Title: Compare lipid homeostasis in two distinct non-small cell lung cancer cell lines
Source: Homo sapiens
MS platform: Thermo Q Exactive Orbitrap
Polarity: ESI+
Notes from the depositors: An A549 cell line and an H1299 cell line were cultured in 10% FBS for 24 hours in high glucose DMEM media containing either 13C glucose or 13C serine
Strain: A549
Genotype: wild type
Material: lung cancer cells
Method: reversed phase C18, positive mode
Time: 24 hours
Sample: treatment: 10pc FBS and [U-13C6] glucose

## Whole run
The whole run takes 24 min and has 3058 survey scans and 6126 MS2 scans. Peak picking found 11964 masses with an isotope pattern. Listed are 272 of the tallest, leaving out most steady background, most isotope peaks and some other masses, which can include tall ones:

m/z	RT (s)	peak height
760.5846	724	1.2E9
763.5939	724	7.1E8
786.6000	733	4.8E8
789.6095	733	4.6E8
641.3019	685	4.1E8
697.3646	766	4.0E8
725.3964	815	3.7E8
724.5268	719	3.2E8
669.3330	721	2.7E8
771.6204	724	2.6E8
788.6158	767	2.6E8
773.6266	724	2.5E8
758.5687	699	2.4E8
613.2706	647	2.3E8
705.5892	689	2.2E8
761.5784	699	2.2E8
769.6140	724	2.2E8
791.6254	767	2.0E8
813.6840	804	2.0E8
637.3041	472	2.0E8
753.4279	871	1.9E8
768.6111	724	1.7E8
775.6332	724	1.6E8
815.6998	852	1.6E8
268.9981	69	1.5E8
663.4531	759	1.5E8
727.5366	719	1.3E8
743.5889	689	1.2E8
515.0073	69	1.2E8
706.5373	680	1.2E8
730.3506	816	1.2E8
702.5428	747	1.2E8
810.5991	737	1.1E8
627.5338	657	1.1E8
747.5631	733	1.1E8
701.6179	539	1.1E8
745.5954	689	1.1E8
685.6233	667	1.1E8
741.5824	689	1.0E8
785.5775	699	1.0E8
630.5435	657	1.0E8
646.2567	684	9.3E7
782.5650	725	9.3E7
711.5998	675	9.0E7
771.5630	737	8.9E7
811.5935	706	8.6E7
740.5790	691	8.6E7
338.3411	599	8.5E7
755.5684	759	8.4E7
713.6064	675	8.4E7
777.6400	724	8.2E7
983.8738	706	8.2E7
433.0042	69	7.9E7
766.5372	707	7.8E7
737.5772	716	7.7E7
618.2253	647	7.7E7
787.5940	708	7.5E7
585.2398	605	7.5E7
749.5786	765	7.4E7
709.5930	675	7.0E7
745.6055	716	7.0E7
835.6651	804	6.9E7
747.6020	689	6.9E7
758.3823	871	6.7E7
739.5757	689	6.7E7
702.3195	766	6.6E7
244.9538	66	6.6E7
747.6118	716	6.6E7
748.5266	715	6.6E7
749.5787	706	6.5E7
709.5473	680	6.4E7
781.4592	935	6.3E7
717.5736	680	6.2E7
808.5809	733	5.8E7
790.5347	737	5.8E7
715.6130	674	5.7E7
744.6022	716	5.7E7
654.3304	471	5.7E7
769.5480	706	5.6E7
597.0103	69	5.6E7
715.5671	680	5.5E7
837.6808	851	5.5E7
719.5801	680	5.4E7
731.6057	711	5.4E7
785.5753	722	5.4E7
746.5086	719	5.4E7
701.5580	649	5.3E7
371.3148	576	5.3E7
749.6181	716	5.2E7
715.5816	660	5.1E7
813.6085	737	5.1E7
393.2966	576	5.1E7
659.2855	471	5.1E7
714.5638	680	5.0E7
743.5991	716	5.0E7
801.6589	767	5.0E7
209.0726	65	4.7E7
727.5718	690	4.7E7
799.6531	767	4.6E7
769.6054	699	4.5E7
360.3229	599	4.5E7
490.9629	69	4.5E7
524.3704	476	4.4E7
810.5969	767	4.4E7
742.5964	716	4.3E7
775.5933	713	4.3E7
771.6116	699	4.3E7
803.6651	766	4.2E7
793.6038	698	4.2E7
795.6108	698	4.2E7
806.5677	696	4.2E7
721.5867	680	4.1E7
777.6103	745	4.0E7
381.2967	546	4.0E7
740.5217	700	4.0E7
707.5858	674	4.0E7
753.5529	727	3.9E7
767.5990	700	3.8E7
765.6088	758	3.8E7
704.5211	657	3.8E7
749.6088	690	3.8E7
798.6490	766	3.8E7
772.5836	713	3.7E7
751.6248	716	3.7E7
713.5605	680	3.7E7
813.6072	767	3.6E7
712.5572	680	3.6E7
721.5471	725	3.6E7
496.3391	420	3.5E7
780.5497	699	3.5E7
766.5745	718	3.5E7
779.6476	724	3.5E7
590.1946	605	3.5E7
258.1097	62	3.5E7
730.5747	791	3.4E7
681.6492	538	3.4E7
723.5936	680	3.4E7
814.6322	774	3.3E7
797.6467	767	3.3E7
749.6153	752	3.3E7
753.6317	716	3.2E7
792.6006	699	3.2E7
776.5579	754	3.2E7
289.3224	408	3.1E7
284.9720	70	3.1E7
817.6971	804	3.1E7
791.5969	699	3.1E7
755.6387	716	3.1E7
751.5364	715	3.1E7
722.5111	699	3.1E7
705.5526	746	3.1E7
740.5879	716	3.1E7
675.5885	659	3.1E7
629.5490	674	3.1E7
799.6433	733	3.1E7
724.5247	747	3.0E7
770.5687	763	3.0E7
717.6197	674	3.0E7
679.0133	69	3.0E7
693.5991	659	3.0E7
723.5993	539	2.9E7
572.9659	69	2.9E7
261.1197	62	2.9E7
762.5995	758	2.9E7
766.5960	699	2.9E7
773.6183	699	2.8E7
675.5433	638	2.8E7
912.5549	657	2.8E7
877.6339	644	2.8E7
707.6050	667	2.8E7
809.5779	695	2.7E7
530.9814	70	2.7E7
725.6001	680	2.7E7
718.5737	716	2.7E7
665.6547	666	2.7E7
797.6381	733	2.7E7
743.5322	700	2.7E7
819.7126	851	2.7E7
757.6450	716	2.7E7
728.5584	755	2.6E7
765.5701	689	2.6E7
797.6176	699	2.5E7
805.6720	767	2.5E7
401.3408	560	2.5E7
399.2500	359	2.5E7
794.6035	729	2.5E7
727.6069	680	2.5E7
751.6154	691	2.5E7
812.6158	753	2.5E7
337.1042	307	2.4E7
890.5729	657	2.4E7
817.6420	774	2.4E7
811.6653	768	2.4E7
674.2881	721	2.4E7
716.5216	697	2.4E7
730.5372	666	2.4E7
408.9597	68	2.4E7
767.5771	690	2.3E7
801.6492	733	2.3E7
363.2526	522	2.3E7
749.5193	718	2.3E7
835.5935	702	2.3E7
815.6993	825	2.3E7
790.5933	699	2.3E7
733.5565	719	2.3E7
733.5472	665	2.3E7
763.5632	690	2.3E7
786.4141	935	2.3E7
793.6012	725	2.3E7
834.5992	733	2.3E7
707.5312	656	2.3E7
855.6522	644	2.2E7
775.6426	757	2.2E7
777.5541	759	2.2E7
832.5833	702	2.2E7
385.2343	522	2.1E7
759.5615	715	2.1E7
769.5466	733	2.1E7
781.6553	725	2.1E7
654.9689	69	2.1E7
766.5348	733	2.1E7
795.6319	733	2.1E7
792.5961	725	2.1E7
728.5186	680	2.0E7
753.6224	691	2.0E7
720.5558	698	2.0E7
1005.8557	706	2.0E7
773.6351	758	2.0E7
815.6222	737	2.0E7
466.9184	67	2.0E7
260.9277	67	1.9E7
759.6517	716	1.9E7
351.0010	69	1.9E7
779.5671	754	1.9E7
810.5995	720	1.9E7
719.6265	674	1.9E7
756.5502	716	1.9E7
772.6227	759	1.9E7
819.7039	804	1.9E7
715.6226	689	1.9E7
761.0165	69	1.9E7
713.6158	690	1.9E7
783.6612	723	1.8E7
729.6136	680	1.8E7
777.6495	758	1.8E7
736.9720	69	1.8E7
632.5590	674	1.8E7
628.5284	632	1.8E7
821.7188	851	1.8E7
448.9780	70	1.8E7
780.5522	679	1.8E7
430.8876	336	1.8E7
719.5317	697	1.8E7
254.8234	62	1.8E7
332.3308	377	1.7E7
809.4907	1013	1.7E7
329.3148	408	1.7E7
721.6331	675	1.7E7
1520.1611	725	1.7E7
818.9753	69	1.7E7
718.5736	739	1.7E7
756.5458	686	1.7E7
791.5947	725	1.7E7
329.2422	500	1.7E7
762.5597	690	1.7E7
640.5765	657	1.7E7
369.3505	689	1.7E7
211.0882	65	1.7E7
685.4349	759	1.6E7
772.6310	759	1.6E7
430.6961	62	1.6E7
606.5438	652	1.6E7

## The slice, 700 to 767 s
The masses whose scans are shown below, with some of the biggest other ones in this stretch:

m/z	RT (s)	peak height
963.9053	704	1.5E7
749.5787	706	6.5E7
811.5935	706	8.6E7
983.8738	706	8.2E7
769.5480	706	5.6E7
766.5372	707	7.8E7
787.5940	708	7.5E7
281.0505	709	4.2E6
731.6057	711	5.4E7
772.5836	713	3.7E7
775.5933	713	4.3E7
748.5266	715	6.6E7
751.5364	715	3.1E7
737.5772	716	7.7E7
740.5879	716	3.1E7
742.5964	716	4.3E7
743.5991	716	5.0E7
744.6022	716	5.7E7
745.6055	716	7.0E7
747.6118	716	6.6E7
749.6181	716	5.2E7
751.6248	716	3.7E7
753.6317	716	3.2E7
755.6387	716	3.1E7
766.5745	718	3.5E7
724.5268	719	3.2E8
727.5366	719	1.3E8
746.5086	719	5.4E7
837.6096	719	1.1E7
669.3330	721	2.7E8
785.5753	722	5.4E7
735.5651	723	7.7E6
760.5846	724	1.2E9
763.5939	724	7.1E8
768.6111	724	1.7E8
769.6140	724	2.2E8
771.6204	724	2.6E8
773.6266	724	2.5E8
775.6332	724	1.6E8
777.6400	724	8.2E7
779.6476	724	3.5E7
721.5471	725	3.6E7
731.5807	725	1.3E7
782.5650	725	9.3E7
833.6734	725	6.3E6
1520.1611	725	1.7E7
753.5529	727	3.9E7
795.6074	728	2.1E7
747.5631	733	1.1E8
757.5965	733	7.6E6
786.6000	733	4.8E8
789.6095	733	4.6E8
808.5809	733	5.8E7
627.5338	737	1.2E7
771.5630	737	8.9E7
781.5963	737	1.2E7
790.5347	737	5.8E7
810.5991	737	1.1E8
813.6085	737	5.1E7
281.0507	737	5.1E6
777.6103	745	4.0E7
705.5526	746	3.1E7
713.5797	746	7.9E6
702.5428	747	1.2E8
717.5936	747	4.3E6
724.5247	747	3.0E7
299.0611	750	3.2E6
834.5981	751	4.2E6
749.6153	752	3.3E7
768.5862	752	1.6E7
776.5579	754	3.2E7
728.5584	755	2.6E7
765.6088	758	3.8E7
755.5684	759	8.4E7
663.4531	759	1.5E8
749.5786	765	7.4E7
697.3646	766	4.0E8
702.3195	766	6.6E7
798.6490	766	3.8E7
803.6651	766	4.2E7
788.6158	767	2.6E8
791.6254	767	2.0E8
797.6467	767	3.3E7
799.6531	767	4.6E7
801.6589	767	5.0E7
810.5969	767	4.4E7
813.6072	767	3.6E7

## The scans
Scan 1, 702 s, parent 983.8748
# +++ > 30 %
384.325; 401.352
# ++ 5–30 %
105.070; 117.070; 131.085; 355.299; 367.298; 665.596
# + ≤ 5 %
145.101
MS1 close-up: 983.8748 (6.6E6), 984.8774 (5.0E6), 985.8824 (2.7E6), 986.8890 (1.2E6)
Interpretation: By mass alone: 131.085 C10H11+, 117.070 C9H9+, 105.070 C8H9+. No formula scored well. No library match.

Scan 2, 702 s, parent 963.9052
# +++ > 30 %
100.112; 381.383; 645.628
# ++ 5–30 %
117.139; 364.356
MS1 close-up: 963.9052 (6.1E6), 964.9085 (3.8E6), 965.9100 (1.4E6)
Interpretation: By mass alone: 117.139 C6H17N2+, 100.112 C6H14N+. No formula scored well. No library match.

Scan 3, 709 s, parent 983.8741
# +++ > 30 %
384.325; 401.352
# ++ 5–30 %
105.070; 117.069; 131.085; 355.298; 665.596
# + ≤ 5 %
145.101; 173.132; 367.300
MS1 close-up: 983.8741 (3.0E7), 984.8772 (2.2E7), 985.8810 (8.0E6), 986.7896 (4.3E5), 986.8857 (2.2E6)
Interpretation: By mass alone: 131.085 C10H11+, 117.069 C9H9+, 105.070 C8H9+. No formula scored well. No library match.

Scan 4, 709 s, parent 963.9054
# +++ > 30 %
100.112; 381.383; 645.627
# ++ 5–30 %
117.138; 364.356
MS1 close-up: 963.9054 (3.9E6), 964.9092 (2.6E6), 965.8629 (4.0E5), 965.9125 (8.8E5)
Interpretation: By mass alone: 117.138 C6H17N2+, 100.112 C6H14N+. No formula scored well. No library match.

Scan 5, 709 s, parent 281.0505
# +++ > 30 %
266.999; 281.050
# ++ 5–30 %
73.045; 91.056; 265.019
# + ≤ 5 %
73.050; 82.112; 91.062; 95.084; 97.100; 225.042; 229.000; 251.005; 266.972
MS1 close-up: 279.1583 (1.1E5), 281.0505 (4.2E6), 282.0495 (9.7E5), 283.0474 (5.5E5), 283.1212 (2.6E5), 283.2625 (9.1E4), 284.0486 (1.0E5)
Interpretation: Likely siloxane background ion. Estimated probability 0.95.

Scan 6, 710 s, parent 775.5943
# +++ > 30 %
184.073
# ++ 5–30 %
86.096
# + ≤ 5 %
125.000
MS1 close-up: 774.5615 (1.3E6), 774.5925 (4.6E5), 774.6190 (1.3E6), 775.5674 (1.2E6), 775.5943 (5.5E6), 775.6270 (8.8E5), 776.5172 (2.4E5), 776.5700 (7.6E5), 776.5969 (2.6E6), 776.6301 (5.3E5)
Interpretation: Best ion formula, uncertain: C42H84N2O8P+. Another ion of the same compound would help confirm this. Estimated probability 0.71.
Fragment ions:
184.073 C5H15NO4P+
86.096 C5H12N+

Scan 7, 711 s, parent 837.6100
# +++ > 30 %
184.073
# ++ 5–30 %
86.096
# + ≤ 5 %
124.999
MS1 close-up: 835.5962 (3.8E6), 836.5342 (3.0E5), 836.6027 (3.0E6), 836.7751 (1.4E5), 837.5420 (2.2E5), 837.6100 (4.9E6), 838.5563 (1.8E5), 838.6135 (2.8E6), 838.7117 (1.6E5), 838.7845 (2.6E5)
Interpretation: Best ion formula, uncertain: C47H86N2O8P+.
Fragment ions:
184.073 C5H15NO4P+
124.999 C2H6O4P+
86.096 C5H12N+

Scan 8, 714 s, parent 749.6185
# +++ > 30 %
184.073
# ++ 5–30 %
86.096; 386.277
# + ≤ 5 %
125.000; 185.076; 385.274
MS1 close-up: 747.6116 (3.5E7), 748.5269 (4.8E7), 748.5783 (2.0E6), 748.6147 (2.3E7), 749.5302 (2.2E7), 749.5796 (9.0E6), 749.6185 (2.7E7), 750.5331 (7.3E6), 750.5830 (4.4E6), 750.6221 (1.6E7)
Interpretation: By mass alone: 86.096 C5H12N+. Formula candidates: C41H86N2O7P+ 0.08. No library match. The spectrum may be mixed.

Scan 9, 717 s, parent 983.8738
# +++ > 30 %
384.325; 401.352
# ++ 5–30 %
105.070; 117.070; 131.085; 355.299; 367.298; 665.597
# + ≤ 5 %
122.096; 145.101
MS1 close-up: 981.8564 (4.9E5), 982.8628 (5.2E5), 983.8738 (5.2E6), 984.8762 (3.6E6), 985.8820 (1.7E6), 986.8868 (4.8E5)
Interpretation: By mass alone: 131.085 C10H11+, 117.070 C9H9+, 105.070 C8H9+. No formula scored well. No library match.

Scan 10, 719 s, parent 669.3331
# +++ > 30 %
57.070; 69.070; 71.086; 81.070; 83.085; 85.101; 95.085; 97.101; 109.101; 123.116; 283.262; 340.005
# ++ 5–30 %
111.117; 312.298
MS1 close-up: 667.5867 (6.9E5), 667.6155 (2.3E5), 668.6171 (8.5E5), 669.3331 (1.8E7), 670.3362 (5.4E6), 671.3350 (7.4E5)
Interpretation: Formula candidates: C30H53O16+ 0.73. Top candidate: [M+H]+ of C30H52O16. Assuming C30H53O16+: assigned ions: 283.262 C18H35O2+, 123.116 C9H15+, 111.117 C8H15+, 109.101 C8H13+, 97.101 C7H13+, 95.085 C7H11+, 85.101 C6H13+, 83.085 C6H11+, 81.070 C6H9+, 71.086 C5H11+, 69.070 C5H9+, 57.070 C4H9+. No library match.

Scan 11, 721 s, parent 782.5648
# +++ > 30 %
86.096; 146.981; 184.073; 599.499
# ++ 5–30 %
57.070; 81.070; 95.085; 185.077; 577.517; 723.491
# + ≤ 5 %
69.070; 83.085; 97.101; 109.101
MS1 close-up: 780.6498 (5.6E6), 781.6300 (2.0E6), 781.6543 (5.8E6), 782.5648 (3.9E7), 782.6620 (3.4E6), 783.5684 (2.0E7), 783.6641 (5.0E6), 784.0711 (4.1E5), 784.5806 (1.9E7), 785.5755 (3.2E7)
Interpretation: Likely formula C42H82NO8P ([M+Na]+, ion C42H82NNaO8P+). Estimated probability 0.73. Class: Glycerophospholipids.
Fragment ions:
723.491 C39H73NaO8P+ (C3H9N lost)
599.499 C37H68NaO4+
146.981 C2H5NaO4P+
109.101 C8H13+
97.101 C7H13+
95.085 C7H11+
86.096 C5H12N+
83.085 C6H11+
81.070 C6H9+
69.070 C5H9+
57.070 C4H9+

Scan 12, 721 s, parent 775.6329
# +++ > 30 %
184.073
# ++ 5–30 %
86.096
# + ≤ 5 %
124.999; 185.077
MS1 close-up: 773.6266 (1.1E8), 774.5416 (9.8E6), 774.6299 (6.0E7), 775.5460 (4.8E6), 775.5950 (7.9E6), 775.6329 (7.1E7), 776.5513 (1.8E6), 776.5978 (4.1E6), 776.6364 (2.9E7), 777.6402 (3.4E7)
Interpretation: Likely the lipid SM 38:1;O3 (C43H88N2O7P, [M]+). Estimated probability 0.85.
Fragment ions:
184.073 C5H15NO4P+
86.096 C5H12N+

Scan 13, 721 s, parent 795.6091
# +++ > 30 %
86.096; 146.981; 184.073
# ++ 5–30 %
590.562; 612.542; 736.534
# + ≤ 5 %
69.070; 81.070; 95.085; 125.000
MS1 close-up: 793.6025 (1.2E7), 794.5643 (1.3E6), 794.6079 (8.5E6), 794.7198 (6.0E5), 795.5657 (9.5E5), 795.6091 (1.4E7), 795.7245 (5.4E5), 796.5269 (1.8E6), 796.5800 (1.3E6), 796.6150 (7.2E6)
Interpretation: Likely the lipid PC O-38:5 (C46H84NO7P, [M+H]+). The selected precursor is its M+1 isotope peak. Estimated probability 0.89.

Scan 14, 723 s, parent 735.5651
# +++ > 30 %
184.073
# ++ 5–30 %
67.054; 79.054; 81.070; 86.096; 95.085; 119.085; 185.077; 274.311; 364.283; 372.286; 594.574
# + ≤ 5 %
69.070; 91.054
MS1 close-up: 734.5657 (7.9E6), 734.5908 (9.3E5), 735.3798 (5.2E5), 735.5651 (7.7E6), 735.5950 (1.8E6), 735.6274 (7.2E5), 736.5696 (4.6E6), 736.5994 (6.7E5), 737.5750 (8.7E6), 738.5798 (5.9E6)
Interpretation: Likely the lipid PE 34:1 (C39H76NO8P, [M+NH4]+). Another ion of the same compound would help confirm this. Estimated probability 0.80.
Fragment ions:
364.283 C22H38NO3+
184.073 C5H15NO4P+
119.085 C9H11+
95.085 C7H11+
91.054 C7H7+
86.096 C5H12N+
81.070 C6H9+
79.054 C6H7+
69.070 C5H9+
67.054 C5H7+

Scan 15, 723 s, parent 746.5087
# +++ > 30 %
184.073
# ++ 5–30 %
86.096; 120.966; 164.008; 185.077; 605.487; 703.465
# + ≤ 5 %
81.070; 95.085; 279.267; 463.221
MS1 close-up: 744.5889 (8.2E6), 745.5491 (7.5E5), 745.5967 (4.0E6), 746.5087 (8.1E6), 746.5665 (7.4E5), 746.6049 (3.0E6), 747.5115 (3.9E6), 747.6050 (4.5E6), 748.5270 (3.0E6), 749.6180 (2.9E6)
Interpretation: Best ion formula, uncertain: C41H74NNaO7P+. Estimated probability 0.72. Class: Glycerophospholipids.
Fragment ions:
703.465 C39H69NaO7P+ (C2H5N lost)
164.008 C2H8NNaO4P+
86.096 C5H12N+

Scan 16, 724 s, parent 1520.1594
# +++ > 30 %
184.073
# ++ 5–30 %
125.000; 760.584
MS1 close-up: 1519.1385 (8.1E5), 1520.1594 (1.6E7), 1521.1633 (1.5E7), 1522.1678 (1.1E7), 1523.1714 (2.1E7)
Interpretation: Likely the lipid PC 34:1 (C42H82NO8P, [2M+H]+). Another ion of the same compound would help confirm this. Estimated probability 0.87.
Fragment ions:
184.073 C5H15NO4P+
125.000 C2H6O4P+

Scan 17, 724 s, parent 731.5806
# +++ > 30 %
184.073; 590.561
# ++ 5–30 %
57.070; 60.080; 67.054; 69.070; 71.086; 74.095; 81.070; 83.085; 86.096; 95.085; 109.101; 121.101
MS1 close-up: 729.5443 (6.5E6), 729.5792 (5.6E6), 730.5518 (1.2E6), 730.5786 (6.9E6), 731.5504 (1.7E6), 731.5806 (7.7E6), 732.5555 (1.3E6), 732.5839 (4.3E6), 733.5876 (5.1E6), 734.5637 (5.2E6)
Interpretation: Neutral losses: C2H8NO4P to 590.561. By mass alone: 121.101 C9H13+, 109.101 C8H13+, 95.085 C7H11+, 86.096 C5H12N+, 83.085 C6H11+, 81.070 C6H9+, 71.086 C5H11+, 69.070 C5H9+, 67.054 C5H7+, 60.080 C3H10N+, 57.070 C4H9+. No formula scored well. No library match.

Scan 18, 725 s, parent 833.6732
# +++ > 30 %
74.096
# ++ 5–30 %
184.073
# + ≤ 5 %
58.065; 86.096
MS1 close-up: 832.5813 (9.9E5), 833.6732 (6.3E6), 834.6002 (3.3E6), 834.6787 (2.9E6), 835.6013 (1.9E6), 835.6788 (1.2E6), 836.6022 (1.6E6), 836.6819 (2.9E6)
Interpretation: Likely formula C46H90NO8P ([M+NH4]+, ion C46H94N2O8P+). Estimated probability 0.72.
Fragment ions:
184.073 C5H15NO4P+
74.096 C4H12N+
58.065 C3H8N+

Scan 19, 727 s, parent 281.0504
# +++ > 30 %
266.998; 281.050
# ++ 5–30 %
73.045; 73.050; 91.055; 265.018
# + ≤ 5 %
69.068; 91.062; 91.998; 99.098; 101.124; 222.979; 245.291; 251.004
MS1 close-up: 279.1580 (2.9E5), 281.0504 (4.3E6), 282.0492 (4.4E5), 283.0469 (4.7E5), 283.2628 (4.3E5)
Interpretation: Likely siloxane background ion. Estimated probability 0.97.

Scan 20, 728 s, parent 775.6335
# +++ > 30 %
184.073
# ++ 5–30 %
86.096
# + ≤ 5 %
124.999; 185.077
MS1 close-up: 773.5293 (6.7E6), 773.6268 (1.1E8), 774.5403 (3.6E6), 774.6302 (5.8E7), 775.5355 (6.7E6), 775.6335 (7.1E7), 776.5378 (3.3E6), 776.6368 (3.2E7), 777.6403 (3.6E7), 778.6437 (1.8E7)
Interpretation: Likely the lipid SM 38:1;O3 (C43H88N2O7P, [M]+). Estimated probability 0.85.
Fragment ions:
184.073 C5H15NO4P+
86.096 C5H12N+

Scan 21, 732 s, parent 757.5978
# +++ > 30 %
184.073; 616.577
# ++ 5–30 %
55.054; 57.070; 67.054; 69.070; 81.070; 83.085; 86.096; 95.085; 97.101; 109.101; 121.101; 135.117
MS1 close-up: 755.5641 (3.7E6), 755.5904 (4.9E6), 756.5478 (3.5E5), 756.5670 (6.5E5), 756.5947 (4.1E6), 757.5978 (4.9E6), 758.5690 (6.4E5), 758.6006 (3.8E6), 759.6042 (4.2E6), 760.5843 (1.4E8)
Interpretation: Neutral losses: C2H8NO4P to 616.577. By mass alone: 135.117 C10H15+, 121.101 C9H13+, 109.101 C8H13+, 97.101 C7H13+, 95.085 C7H11+, 86.096 C5H12N+, 83.085 C6H11+, 81.070 C6H9+, 69.070 C5H9+, 67.054 C5H7+, 57.070 C4H9+, 55.054 C4H7+. No formula scored well. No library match.

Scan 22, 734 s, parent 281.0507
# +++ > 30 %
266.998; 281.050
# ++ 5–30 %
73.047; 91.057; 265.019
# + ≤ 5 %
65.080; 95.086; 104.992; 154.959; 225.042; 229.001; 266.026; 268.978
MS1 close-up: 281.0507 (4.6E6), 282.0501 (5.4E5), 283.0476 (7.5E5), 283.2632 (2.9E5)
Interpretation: Likely siloxane background ion. Estimated probability 0.95.

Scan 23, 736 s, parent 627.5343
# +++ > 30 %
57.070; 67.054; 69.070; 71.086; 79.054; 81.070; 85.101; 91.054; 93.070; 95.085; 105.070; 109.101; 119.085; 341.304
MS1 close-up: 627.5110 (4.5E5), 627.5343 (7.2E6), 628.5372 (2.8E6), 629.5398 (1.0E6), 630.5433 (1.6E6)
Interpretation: Best ion formula, uncertain: C41H71O4+. Estimated probability 0.51.
Fragment ions:
341.304 C21H41O3+
119.085 C9H11+
109.101 C8H13+
105.070 C8H9+
95.085 C7H11+
93.070 C7H9+
91.054 C7H7+
85.101 C6H13+
81.070 C6H9+
79.054 C6H7+
71.086 C5H11+
69.070 C5H9+
67.054 C5H7+
57.070 C4H9+

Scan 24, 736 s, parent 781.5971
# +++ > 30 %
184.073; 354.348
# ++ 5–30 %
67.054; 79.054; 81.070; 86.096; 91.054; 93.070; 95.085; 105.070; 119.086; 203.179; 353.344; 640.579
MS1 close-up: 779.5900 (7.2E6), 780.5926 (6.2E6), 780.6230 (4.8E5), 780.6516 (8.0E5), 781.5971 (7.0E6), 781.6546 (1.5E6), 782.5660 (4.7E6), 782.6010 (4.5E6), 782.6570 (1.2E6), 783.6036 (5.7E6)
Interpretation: Neutral losses: C2H8NO4P to 640.579. By mass alone: 119.086 C9H11+, 105.070 C8H9+, 95.085 C7H11+, 93.070 C7H9+, 91.054 C7H7+, 86.096 C5H12N+, 81.070 C6H9+, 79.054 C6H7+, 67.054 C5H7+. No formula scored well. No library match.

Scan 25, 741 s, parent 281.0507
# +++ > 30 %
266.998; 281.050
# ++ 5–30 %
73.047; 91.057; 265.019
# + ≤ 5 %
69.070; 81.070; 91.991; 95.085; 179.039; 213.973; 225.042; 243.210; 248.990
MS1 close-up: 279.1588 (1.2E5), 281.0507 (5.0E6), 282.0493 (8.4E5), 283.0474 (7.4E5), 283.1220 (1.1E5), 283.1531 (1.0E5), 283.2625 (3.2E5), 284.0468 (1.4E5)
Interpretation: Likely siloxane background ion. Estimated probability 0.95.

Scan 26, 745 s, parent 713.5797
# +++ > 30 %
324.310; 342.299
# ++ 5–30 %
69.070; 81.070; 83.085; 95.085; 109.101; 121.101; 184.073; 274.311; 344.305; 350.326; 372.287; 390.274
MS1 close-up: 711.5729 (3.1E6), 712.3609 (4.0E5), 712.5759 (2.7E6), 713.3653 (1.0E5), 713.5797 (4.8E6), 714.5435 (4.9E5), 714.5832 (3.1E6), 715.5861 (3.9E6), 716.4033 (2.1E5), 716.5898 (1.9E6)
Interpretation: By mass alone: 121.101 C9H13+, 109.101 C8H13+, 95.085 C7H11+, 83.085 C6H11+, 81.070 C6H9+, 69.070 C5H9+. No formula scored well. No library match.

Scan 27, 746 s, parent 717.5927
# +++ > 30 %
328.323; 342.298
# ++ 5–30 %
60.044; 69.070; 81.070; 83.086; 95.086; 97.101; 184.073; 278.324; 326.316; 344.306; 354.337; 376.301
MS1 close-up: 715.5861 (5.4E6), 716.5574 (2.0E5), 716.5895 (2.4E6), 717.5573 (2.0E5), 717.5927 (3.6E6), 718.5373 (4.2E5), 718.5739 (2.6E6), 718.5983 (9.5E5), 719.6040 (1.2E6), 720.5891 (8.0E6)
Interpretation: By mass alone: 97.101 C7H13+, 95.086 C7H11+, 83.086 C6H11+, 81.070 C6H9+, 69.070 C5H9+, 60.044 C2H6NO+. No formula scored well. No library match.

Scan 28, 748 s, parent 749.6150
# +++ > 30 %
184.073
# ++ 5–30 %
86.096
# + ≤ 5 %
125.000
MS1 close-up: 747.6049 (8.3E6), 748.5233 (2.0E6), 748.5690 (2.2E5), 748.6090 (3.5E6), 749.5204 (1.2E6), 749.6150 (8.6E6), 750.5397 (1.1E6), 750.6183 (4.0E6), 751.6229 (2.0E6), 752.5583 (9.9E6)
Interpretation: Formula candidates: C41H86N2O7P+ 0.89. Assuming C41H86N2O7P+: assigned product ions: 184.073 C5H15NO4P+, 86.096 C5H12N+. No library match.

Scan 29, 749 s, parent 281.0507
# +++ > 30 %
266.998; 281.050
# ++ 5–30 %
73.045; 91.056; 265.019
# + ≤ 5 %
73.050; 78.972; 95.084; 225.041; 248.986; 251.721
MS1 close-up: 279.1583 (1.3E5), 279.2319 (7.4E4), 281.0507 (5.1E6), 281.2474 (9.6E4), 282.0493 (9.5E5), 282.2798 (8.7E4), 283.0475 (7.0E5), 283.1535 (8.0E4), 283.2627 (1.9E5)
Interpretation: Likely siloxane background ion. Estimated probability 0.95.

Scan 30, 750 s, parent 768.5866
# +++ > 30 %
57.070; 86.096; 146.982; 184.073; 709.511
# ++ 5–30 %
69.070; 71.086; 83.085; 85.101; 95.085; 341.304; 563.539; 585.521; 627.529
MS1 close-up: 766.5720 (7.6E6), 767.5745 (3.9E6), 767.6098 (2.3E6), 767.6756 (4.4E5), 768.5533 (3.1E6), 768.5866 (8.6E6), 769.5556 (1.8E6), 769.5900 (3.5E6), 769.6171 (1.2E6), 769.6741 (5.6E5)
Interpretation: Best ion formula, uncertain: C42H84NNaO7P+. Estimated probability 0.85. Class: Glycerophospholipids.
Fragment ions:
709.511 C39H75NaO7P+ (C3H9N lost)
563.539 C37H71O3+
341.304 C21H41O3+
146.982 C2H5NaO4P+
95.085 C7H11+
86.096 C5H12N+
85.101 C6H13+
83.085 C6H11+
71.086 C5H11+
69.070 C5H9+
57.070 C4H9+

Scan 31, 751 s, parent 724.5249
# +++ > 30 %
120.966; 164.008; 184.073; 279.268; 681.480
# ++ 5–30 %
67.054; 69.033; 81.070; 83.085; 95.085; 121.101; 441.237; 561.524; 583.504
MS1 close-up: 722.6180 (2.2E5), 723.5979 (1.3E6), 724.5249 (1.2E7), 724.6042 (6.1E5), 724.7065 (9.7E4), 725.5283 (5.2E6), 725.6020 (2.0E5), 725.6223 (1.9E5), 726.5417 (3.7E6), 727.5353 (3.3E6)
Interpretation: The ion is C39H76NNaO7P+. Estimated probability 0.97. Class: Glycerophospholipids.
Fragment ions:
681.480 C37H71NaO7P+ (C2H5N lost)
583.504 C37H68NaO3+
561.524 C37H69O3+
441.237 C21H39NaO6P+
279.268 C19H35O+
164.008 C2H8NNaO4P+
121.101 C9H13+
95.085 C7H11+
83.085 C6H11+
81.070 C6H9+
69.033 C4H5O+
67.054 C5H7+

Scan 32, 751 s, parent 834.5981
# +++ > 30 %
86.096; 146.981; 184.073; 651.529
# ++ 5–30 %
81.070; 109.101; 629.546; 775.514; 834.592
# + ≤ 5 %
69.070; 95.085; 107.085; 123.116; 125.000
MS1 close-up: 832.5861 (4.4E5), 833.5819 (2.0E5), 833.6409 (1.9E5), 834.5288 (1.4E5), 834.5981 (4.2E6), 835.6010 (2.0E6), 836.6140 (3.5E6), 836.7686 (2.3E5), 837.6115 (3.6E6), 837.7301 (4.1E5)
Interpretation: Likely formula C46H86NO8P ([M+Na]+, ion C46H86NNaO8P+). Estimated probability 0.83. Class: Glycerophospholipids.
Fragment ions:
834.592 C46H86NNaO8P+ (precursor)
629.546 C39H74NaO4+
146.981 C2H5NaO4P+
109.101 C8H13+
95.085 C7H11+
86.096 C5H12N+
81.070 C6H9+
69.070 C5H9+

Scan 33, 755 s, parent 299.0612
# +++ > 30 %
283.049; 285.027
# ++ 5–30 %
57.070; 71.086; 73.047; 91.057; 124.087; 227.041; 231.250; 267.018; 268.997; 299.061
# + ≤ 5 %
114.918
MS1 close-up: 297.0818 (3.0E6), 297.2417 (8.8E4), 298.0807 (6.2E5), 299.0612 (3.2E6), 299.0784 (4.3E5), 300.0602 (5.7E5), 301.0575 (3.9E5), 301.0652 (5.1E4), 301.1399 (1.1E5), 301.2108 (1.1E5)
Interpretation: By mass alone: 71.086 C5H11+, 57.070 C4H9+. No formula scored well. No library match.

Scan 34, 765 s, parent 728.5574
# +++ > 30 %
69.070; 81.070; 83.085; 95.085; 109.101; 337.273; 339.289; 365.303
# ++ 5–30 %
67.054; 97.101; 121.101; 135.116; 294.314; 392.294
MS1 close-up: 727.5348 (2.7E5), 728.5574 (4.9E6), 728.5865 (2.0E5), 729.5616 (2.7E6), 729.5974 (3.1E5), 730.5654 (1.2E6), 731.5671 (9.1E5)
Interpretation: Likely formula C41H78NO7P ([M+H]+, ion C41H79NO7P+). Estimated probability 0.97. Class: Glycerophospholipids.
Fragment ions:
392.294 C27H38NO+
365.303 C23H41O3+
339.289 C21H39O3+
337.273 C21H37O3+
135.116 C10H15+
121.101 C9H13+
109.101 C8H13+
97.101 C7H13+
95.085 C7H11+
83.085 C6H11+
81.070 C6H9+
69.070 C5H9+
67.054 C5H7+

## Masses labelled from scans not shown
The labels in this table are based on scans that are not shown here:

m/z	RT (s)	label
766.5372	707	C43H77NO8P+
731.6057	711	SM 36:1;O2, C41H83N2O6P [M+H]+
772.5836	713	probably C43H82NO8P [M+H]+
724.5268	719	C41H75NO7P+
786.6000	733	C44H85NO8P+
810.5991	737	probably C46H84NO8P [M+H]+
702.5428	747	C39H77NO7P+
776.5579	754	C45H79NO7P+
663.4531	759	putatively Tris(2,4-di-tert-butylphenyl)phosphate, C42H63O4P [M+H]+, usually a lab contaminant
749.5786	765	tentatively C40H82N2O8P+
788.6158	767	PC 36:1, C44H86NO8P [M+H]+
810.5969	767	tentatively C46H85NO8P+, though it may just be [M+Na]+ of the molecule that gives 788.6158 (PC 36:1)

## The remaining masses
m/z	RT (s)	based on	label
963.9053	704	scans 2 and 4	unassigned
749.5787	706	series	probably an ethoxylated polymer, in a series with steps of C2H4O
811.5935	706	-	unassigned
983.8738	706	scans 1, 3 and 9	unassigned
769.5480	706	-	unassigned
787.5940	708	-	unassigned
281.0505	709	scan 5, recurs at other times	probably a siloxane background ion (perhaps background, or a peak's tail)
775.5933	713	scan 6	tentatively C42H84N2O8P+
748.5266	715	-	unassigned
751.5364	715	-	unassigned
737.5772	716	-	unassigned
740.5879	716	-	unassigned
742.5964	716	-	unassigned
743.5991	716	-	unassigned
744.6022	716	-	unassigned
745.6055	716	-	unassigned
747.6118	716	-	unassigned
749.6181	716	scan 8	unassigned
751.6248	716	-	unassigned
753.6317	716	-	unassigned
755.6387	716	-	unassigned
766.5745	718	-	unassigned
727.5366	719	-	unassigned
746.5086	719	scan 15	tentatively C41H74NNaO7P+
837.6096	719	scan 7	tentatively C47H86N2O8P+
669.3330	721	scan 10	unassigned
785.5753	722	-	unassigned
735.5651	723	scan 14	likely PE 34:1, C39H76NO8P [M+NH4]+
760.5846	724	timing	probably [M+H]+ of the molecule that gives 1520.1611 (likely PC 34:1)
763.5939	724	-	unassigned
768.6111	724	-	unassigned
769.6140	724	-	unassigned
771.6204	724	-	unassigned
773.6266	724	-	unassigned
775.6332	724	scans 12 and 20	likely SM 38:1;O3, C43H88N2O7P [M]+
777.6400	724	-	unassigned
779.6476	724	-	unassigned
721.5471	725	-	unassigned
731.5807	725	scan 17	unassigned
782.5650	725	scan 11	probably C42H82NO8P [M+Na]+
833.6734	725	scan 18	probably C46H90NO8P [M+NH4]+
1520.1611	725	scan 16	likely PC 34:1, C42H82NO8P [2M+H]+
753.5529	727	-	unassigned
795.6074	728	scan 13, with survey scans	probably an isotope peak of 794.6035
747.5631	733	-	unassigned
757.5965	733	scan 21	unassigned
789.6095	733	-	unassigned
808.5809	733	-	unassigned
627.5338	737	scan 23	tentatively C41H71O4+
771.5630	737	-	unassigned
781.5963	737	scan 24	unassigned
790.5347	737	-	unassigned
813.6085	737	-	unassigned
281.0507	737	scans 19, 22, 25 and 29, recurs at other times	probably a siloxane background ion (perhaps background, or a peak's tail)
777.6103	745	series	probably an ethoxylated polymer, in a series with steps of C2H4O
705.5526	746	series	probably an ethoxylated polymer, in a series with steps of C2H4O
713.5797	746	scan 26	unassigned
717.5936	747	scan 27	unassigned
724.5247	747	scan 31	C39H76NNaO7P+
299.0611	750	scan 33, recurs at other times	unassigned (perhaps background, or a peak's tail)
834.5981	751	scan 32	probably C46H86NO8P [M+Na]+
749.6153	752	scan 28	unassigned
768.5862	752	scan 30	tentatively C42H84NNaO7P+
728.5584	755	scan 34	probably C41H78NO7P [M+H]+
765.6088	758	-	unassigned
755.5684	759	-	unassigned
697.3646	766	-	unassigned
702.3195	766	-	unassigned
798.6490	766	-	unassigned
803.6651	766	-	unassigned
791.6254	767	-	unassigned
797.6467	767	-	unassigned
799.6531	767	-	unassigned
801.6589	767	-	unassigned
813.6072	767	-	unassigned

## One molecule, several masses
- At 725 s, 2 masses probably come from one molecule, likely PC 34:1 (C42H82NO8P): 1520.1611 [2M+H]+ and 760.5846 [M+H]+.